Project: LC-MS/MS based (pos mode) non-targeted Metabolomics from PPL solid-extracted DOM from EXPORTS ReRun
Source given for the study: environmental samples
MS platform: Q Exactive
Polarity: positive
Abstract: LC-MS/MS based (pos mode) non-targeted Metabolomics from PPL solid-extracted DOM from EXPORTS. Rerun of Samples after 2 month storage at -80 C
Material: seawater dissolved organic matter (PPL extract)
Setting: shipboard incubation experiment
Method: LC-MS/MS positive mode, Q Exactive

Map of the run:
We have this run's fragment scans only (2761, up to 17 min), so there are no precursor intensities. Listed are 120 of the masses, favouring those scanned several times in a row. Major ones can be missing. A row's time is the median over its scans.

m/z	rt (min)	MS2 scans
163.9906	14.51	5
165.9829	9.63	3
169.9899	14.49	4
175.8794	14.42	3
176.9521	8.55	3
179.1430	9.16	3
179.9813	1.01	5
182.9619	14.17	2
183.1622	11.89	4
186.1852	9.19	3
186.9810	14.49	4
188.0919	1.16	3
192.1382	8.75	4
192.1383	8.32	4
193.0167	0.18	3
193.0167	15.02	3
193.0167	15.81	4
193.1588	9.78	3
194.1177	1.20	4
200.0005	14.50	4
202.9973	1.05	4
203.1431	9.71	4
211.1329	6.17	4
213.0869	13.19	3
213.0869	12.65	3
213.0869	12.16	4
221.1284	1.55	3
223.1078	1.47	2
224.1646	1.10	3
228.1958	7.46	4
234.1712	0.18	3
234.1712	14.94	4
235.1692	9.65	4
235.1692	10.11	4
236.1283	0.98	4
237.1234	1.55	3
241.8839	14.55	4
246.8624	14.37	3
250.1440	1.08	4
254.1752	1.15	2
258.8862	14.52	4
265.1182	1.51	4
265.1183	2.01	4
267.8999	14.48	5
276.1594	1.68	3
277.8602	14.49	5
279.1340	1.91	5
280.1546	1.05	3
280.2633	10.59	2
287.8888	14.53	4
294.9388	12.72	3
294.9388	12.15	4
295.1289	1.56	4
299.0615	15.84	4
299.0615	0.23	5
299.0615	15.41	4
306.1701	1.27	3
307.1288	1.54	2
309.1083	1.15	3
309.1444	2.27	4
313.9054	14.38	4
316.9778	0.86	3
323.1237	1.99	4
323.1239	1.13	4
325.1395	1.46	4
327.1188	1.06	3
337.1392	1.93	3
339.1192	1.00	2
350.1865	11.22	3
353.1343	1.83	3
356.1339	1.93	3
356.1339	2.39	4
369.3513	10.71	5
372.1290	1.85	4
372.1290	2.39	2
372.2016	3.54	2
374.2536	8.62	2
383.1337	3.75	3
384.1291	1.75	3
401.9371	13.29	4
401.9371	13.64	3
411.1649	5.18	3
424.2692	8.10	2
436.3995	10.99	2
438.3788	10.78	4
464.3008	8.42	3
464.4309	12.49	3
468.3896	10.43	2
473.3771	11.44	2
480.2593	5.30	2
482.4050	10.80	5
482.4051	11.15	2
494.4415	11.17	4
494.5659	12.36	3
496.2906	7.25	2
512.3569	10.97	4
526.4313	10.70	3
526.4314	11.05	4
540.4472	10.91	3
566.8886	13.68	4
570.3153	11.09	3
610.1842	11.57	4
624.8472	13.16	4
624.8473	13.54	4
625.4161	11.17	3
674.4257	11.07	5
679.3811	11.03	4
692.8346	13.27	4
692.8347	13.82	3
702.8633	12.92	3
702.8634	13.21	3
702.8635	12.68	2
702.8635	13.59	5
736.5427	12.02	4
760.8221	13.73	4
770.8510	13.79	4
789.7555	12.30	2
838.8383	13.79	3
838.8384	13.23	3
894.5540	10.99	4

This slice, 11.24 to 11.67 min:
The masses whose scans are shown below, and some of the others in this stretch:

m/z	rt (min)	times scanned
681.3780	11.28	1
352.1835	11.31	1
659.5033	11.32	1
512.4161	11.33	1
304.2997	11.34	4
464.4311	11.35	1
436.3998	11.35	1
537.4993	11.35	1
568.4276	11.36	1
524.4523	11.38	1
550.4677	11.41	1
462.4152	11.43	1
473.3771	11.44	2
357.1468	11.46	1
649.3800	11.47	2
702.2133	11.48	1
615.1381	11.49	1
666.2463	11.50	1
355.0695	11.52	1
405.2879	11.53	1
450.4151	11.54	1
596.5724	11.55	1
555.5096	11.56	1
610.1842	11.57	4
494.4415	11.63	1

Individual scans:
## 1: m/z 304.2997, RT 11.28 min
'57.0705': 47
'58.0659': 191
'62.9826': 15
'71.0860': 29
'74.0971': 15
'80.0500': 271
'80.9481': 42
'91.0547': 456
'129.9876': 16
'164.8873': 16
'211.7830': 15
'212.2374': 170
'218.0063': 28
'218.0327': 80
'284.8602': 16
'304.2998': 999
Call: Likely Benzododecinium, CCCCCCCCCCCC[N+](C)(C)Cc1ccccc1 or a close isomer (C21H38N, [M]+). Estimated probability 0.70.
Peak formulas, by exact mass: 57.0705 C4H9+; 58.0659 C3H8N+; 71.0860 C5H11+; 80.0500 C5H6N+; 91.0547 C7H7+; 212.2374 C14H30N+ (C7H8 lost); 304.2998 C21H38N+ precursor

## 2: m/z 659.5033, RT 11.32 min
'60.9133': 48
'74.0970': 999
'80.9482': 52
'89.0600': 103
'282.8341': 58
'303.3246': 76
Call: Small ions: 89.0600 C4H9O2+, 74.0970 C4H12N+.

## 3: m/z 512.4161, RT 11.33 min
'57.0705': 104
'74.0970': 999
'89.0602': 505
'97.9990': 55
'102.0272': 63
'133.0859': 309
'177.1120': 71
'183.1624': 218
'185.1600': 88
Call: Ion formula probably C26H58NO8+. Estimated probability 0.89. Class: Organooxygen compounds.
Peak formulas, by exact mass: 57.0705 C4H9+; 89.0602 C4H9O2+; 133.0859 C6H13O3+; 177.1120 C8H17O4+

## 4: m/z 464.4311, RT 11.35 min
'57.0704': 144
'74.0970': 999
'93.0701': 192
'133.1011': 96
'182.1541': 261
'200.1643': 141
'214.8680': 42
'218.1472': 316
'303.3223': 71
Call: Small ions: 133.1011 C10H13+, 93.0701 C7H9+, 74.0970 C4H12N+, 57.0704 C4H9+.

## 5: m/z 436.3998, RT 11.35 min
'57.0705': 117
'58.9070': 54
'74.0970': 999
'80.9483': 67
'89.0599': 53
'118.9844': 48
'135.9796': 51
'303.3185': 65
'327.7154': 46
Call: Ion formula C24H54NO5+; adduct and structure open. Estimated probability 0.97. Class: Organooxygen compounds. A better scan would help confirm this.
Peak formulas, by exact mass: 57.0705 C4H9+

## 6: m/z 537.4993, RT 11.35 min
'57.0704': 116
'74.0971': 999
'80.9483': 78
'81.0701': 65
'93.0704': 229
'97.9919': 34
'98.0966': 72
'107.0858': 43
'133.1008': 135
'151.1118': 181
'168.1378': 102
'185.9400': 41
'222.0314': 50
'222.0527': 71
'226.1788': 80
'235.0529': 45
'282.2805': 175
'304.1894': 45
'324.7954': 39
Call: Candidate ion formulas, none certain: C33H65N2O3+ 0.84. If right, neutral C33H64N2O3, [M+H]+. Assuming C33H65N2O3+: peaks explained: 282.2805 C18H36NO+, 168.1378 C10H18NO+, 151.1118 C10H15O+, 133.1008 C10H13+, 107.0858 C8H11+, 98.0966 C6H12N+, 93.0704 C7H9+, 81.0701 C6H9+, 74.0971 C4H12N+, 57.0704 C4H9+.

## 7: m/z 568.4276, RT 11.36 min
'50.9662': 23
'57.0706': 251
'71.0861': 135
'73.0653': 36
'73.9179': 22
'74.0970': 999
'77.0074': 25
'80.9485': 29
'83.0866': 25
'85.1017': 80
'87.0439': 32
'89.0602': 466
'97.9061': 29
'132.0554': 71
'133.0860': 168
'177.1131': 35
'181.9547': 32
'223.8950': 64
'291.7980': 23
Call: Small ions: 133.0860 C6H13O3+, 132.0554 C7H6N3+, 89.0602 C4H9O2+, 85.1017 C6H13+, 74.0970 C4H12N+, 71.0861 C5H11+, 57.0706 C4H9+.

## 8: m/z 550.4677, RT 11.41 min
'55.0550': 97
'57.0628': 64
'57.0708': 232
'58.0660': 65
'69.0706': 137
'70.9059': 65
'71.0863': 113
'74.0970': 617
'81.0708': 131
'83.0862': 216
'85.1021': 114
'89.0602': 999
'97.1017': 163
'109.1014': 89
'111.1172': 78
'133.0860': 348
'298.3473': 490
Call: Ion formula probably C30H64NO7+. Estimated probability 0.84.
Peak formulas, by exact mass: 55.0550 C4H7+; 57.0708 C4H9+; 69.0706 C5H9+; 71.0863 C5H11+; 81.0708 C6H9+; 83.0862 C6H11+; 85.1021 C6H13+; 97.1017 C7H13+; 109.1014 C8H13+; 111.1172 C8H15+; 298.3473 C20H44N+

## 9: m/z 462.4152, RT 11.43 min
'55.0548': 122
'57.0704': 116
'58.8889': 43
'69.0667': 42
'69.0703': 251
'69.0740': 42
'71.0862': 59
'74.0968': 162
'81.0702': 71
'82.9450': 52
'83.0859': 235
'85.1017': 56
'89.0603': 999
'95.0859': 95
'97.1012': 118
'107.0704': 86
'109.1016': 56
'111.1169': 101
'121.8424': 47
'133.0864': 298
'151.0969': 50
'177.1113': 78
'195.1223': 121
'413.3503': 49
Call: Tentatively 2-[2-[2-(2-octadec-9-enoxyethoxy)ethoxy]ethoxy]ethanol, CCCCCCCCC=CCCCCCCCCOCCOCCOCCOCCO or a related isomer (C26H52O5, [M+NH4]+). Estimated probability 0.62. Class: Organooxygen compounds.
Peak formulas, by exact mass: 55.0548 C4H7+; 57.0704 C4H9+; 69.0703 C5H9+; 71.0862 C5H11+; 81.0702 C6H9+; 83.0859 C6H11+; 85.1017 C6H13+; 95.0859 C7H11+; 97.1012 C7H13+; 107.0704 C4H11O3+; 109.1016 C8H13+; 111.1169 C8H15+; 151.0969 C6H15O4+; 195.1223 C8H19O5+

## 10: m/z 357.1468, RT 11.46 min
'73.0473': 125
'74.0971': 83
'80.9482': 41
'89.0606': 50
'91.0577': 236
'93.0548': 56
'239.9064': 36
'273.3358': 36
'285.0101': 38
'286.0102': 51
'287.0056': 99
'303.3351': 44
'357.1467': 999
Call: Small ions: 93.0548 C3H9O3+, 74.0971 C4H12N+.

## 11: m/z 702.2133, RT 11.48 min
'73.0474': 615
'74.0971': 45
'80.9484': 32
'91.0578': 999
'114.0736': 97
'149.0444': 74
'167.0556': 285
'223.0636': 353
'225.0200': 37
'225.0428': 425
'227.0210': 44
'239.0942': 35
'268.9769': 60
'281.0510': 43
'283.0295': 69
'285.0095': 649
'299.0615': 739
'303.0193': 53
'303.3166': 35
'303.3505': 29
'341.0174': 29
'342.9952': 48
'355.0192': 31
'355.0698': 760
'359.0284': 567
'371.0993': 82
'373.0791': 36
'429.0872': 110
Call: Reads as siloxane background ion. Estimated probability 0.95.

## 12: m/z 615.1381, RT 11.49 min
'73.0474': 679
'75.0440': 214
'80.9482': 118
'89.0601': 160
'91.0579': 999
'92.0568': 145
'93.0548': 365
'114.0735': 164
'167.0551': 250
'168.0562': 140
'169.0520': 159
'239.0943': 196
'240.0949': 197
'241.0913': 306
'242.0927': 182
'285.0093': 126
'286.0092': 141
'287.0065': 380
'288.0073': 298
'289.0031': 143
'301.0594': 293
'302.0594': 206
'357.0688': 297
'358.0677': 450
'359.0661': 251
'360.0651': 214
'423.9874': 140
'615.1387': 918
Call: Small ions: 168.0562 C10H6N3+, 93.0548 C3H9O3+, 89.0601 C4H9O2+, 75.0440 C3H7O2+.

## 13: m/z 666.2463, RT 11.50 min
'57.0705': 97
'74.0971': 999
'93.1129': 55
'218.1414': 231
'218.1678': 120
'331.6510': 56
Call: Small ions: 74.0971 C4H12N+, 57.0705 C4H9+.

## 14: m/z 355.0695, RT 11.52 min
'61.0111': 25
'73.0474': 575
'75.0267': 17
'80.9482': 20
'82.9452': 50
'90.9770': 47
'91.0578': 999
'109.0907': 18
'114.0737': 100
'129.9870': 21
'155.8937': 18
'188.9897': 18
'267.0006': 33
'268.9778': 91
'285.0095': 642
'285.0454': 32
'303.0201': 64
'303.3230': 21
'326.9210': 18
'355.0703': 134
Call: Reads as siloxane background ion. Estimated probability 0.95.

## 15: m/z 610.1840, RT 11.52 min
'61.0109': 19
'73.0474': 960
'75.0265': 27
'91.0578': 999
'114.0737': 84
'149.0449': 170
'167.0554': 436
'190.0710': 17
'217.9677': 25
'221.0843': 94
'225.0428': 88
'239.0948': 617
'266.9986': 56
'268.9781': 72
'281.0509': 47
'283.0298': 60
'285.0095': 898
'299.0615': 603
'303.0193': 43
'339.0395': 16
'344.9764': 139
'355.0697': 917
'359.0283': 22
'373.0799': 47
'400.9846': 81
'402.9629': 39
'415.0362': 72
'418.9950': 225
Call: Reads as siloxane background ion. Estimated probability 0.95.

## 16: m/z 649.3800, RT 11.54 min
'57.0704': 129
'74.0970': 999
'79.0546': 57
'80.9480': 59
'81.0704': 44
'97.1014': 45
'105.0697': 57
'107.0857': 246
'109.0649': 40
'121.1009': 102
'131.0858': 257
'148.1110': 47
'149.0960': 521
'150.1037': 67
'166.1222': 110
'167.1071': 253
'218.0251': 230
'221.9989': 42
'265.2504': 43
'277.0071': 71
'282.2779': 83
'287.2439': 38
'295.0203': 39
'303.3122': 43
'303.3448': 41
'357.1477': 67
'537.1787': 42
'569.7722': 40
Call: Small ions: 149.0960 C10H13O+, 131.0858 C10H11+, 107.0857 C8H11+, 105.0697 C8H9+, 79.0546 C6H7+, 74.0970 C4H12N+, 57.0704 C4H9+.

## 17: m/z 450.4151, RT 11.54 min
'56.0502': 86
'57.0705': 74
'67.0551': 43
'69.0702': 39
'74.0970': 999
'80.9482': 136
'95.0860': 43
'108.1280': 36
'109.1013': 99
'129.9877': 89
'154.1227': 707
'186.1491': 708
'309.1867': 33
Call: Small ions: 154.1227 C9H16NO+, 109.1013 C8H13+, 74.0970 C4H12N+, 57.0705 C4H9+.

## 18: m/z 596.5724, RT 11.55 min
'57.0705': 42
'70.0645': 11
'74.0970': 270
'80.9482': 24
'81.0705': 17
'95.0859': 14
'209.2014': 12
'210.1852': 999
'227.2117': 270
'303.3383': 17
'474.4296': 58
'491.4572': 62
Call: Candidate ion formulas, none certain: C36H74N3O3+ 0.36. Small ions: 74.0970 C4H12N+.

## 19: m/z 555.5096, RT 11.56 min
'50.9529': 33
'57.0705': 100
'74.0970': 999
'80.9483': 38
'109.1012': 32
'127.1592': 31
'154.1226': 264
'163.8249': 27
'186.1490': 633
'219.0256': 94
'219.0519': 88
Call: Candidate ion formulas, none certain: C33H67N2O4+ 0.87. If right, neutral C33H66N2O4, [M+H]+. Assuming C33H67N2O4+: assigned ions: 186.1490 C10H20NO2+, 154.1226 C9H16NO+, 74.0970 C4H12N+, 57.0705 C4H9+.

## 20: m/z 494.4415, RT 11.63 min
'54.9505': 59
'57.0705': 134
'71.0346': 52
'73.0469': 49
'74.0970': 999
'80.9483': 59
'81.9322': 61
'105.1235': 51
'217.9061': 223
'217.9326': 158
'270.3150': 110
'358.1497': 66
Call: Ion formula probably C27H60NO6+. Another ion of the same compound would help confirm this. Estimated probability 0.65.
Peak formulas, by exact mass: 57.0705 C4H9+; 74.0970 C4H12N+

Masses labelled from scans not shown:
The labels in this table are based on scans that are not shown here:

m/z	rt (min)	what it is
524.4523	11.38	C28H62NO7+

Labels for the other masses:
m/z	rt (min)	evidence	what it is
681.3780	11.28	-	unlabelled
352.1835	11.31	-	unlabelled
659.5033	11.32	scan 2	unlabelled
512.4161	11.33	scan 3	tentatively C26H58NO8+
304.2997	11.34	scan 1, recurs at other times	likely Benzododecinium or an isomer, C21H38N [M]+, usually a lab contaminant (perhaps background, or a peak's tail)
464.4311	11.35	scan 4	unlabelled
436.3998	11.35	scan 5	probably C24H54NO5+
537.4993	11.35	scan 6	unlabelled
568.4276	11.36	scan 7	unlabelled
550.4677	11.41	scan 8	tentatively C30H64NO7+
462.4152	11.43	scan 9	tentatively 2-[2-[2-(2-octadec-9-enoxyethoxy)ethoxy]ethoxy]ethanol or an isomer, C26H52O5 [M+NH4]+, usually a lab contaminant
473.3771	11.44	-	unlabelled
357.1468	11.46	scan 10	unlabelled
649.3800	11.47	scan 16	unlabelled
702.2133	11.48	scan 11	probably a siloxane background ion
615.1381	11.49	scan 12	unlabelled
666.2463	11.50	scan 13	unlabelled
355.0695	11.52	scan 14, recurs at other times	probably a siloxane background ion (perhaps background, or a peak's tail)
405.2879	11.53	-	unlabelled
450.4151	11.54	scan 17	unlabelled
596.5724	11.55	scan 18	unlabelled
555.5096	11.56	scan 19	unlabelled
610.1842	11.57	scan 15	probably a siloxane background ion
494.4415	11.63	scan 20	tentatively C27H60NO6+